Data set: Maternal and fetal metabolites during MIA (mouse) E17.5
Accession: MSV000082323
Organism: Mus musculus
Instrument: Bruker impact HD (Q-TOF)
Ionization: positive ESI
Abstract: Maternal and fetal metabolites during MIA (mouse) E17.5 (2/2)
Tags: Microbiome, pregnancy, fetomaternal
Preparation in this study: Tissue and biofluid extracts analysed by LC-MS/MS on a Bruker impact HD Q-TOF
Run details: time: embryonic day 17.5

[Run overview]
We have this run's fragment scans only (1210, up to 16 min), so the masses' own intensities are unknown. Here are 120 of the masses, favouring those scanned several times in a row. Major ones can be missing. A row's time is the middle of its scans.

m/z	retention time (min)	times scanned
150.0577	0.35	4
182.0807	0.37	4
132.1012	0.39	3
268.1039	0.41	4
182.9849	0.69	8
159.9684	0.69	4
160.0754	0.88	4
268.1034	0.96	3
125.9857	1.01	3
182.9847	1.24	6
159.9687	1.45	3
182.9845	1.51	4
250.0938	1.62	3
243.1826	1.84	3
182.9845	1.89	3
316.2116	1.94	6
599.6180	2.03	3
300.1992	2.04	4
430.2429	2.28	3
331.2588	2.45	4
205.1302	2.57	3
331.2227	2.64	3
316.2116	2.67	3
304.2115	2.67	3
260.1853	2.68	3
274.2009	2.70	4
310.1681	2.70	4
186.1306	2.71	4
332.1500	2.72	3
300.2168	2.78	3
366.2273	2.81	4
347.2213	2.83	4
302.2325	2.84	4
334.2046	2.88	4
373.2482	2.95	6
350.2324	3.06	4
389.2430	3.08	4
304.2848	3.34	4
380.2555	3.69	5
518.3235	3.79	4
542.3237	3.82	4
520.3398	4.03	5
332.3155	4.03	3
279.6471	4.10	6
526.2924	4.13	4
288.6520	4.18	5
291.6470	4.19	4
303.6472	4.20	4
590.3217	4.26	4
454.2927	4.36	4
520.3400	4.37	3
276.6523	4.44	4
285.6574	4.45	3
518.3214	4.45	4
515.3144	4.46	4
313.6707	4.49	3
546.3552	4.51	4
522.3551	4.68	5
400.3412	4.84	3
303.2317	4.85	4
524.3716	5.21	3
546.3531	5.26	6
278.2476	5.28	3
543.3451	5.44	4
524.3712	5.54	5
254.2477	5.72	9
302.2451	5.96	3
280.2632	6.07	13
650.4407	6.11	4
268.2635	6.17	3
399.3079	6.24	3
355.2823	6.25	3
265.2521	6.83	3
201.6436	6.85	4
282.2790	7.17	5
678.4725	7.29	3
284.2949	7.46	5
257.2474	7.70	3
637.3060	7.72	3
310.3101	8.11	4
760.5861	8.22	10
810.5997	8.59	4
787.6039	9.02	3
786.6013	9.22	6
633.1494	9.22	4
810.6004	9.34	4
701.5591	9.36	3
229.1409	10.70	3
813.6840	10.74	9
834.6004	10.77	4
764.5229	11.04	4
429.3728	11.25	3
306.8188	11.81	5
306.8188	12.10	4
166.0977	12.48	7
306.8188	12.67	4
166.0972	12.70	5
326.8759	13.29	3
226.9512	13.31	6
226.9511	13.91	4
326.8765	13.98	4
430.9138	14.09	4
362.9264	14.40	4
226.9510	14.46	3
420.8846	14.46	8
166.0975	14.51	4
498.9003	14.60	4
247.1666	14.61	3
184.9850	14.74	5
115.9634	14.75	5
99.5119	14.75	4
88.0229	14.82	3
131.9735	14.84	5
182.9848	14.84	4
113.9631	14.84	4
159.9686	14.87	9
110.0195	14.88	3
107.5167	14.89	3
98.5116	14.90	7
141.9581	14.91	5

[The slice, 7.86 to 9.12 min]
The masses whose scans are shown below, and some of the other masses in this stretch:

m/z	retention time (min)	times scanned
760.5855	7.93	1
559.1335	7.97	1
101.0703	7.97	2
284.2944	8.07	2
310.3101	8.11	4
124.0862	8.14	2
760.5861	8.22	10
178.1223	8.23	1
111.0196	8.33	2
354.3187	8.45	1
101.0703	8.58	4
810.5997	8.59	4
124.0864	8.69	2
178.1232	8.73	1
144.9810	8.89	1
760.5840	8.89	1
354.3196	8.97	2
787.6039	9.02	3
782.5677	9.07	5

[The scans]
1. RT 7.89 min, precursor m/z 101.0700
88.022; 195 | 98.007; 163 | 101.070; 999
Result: Ion formula probably C4H9N2O+. A better scan would help confirm this.

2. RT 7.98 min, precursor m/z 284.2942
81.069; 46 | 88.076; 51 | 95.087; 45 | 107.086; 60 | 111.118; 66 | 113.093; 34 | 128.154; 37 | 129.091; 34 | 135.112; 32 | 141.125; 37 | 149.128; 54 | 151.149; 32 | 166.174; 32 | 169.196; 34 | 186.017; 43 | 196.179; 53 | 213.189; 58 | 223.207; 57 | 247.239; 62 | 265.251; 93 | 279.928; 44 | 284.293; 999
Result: Ion formula probably C18H38NO+.

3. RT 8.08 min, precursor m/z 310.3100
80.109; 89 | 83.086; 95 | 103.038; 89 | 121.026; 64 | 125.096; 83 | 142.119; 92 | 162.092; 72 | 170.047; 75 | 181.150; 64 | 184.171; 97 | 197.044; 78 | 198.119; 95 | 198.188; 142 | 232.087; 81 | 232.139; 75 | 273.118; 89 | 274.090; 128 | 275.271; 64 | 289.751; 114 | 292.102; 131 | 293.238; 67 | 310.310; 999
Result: Ion formula probably C20H40NO+. A better scan would help confirm this.

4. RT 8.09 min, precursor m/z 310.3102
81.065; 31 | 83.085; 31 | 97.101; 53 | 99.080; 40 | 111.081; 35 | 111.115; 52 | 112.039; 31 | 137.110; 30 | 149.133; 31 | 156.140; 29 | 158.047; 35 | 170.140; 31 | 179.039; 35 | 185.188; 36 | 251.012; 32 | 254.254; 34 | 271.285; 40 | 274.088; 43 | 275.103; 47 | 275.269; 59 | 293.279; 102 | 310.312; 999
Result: Ion formula probably C20H40NO+.

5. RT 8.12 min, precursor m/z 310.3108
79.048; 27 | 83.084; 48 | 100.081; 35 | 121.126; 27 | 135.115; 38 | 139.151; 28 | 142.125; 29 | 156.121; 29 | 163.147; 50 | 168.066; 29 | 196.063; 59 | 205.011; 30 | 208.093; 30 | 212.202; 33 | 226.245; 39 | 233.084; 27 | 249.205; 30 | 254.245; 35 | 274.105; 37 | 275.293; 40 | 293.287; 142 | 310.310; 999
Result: Ion formula probably C20H40NO+.

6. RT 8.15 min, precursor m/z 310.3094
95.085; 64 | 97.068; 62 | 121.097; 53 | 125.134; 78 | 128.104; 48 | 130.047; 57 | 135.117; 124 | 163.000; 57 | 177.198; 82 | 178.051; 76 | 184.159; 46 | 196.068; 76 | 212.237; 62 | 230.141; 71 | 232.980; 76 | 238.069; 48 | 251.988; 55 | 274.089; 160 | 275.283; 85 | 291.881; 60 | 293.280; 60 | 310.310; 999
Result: Ion formula probably C20H40NO+. A better scan would help confirm this.

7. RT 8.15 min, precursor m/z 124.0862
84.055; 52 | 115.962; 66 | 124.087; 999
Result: Composition C6H10N3+; not identified further. A better scan would help confirm this.

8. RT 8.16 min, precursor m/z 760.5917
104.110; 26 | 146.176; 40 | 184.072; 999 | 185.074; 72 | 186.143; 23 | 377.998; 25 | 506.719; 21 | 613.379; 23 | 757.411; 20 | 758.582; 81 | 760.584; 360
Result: Likely formula C42H82NO8P ([M+H]+, ion C42H83NO8P+). A better scan would help confirm this. (p = 0.85).
Peak formulas, by exact mass: 184.072 C5H15NO4P+ | 760.584 C42H83NO8P+ precursor

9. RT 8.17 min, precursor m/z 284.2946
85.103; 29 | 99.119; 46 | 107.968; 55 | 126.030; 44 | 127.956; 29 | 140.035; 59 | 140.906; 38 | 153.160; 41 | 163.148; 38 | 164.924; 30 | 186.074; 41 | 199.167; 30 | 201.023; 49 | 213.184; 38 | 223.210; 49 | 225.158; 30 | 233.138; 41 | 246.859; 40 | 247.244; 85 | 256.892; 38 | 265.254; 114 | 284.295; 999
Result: Ion formula probably C18H38NO+.

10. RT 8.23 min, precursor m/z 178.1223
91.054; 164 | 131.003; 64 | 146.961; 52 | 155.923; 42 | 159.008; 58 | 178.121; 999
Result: Composition C11H16NO+; not identified further.

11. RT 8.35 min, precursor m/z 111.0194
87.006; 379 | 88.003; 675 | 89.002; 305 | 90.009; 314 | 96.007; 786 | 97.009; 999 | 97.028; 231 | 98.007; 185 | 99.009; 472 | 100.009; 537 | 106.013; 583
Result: Not annotated.

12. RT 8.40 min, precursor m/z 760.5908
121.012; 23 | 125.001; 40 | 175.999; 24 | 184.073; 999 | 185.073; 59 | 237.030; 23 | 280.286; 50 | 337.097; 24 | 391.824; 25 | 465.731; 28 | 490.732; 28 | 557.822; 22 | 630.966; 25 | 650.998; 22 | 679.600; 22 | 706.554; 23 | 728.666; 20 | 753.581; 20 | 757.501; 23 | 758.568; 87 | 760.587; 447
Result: Likely formula C42H82NO8P ([M+H]+, ion C42H83NO8P+). (p = 0.91).
Peak formulas, by exact mass: 125.001 C2H6O4P+ | 184.073 C5H15NO4P+ | 760.587 C42H83NO8P+ precursor

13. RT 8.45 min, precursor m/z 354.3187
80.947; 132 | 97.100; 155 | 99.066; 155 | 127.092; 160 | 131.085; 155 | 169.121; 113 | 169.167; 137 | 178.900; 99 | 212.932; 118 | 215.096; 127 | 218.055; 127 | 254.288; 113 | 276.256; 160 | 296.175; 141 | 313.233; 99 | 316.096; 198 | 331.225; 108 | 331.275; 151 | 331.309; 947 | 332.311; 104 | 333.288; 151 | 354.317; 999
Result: Low-mass fragments fit 99.066 C3H7N4+, 97.100 C7H13+.

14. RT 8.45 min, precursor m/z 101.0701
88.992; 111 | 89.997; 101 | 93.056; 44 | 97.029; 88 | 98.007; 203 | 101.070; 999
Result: Ion formula probably C4H9N2O+. A better scan would help confirm this.

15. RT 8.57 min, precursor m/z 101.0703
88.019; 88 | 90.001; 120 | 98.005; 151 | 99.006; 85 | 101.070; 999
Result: Ion formula probably C4H9N2O+.

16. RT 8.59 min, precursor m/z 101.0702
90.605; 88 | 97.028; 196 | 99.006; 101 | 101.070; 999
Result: Ion formula probably C4H9N2O+. A better scan would help confirm this.

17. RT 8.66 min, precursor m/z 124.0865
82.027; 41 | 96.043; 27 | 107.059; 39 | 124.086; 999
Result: Likely formula C6H9N3 ([M+H]+, ion C6H10N3+).

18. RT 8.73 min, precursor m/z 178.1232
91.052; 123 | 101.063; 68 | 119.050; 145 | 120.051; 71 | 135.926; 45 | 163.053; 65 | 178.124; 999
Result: Composition C11H16NO+; not identified further.

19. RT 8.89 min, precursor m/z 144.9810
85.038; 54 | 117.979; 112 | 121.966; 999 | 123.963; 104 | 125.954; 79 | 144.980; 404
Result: Likely inorganic or metal-containing ion. A better scan would help confirm this. (p = 0.58)

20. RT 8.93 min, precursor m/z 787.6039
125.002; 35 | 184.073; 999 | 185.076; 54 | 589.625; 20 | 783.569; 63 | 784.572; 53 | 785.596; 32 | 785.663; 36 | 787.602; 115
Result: Composition C44H85NO8P+; not identified further. What was isolated is the M+1 isotope of that ion. (p = 0.96)

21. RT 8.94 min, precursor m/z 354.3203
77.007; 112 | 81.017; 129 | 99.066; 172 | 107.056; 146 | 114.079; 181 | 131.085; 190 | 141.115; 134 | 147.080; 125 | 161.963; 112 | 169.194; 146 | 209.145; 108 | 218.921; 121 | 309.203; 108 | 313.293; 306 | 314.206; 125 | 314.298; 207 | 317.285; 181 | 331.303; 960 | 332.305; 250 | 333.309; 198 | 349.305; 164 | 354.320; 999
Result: Low-mass fragments fit 169.194 C12H25+, 99.066 C3H7N4+.

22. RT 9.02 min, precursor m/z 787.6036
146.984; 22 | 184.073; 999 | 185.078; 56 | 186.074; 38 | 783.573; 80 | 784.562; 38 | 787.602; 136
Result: Ion formula probably C44H85NO8P+. What was isolated is the M+1 isotope of that ion. (p = 0.89)

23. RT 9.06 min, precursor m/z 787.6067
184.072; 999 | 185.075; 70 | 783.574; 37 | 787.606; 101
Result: Composition C44H85NO8P+; not identified further. What was isolated is the M+1 isotope of that ion. (p = 0.96)

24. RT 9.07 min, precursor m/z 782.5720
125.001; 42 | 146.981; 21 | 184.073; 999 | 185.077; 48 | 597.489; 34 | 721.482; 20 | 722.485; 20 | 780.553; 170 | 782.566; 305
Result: Ion formula probably C44H81NO8P+. (p = 0.70).
Peak formulas, by exact mass: 125.001 C2H6O4P+ | 184.073 C5H15NO4P+ | 782.566 C44H81NO8P+ precursor

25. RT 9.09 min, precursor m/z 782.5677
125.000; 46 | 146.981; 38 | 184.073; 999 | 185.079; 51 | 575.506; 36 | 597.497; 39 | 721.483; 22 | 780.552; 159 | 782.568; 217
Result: Ion formula probably C44H81NO8P+. (p = 0.70).
Peak formulas, by exact mass: 125.000 C2H6O4P+ | 184.073 C5H15NO4P+ | 782.568 C44H81NO8P+ precursor

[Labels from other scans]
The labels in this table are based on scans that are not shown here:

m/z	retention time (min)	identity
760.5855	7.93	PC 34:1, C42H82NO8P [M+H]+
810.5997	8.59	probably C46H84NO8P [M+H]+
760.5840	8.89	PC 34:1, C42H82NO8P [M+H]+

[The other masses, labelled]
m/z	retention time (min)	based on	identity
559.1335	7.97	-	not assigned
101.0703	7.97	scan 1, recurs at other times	tentatively C4H9N2O+ (perhaps background, or a peak's tail)
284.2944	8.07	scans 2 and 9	tentatively C18H38NO+
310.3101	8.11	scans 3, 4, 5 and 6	tentatively C20H40NO+
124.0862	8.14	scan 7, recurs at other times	probably C6H10N3+ (perhaps background, or a peak's tail)
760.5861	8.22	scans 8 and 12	probably C42H82NO8P [M+H]+
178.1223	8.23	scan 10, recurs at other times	probably C11H16NO+ (perhaps background, or a peak's tail)
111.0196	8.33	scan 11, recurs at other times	not assigned (perhaps background, or a peak's tail)
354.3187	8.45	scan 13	not assigned
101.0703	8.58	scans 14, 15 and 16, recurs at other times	tentatively C4H9N2O+ (perhaps background, or a peak's tail)
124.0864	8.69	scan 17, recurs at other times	probably C6H9N3 [M+H]+ (perhaps background, or a peak's tail)
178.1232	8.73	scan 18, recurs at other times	probably C11H16NO+ (perhaps background, or a peak's tail)
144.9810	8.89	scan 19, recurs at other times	probably an inorganic or metal-containing ion (perhaps background, or a peak's tail)
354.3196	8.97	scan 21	not assigned
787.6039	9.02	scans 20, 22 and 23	perhaps an isotope peak of C44H85NO8P+
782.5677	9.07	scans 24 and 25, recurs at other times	tentatively C44H81NO8P+ (perhaps background, or a peak's tail)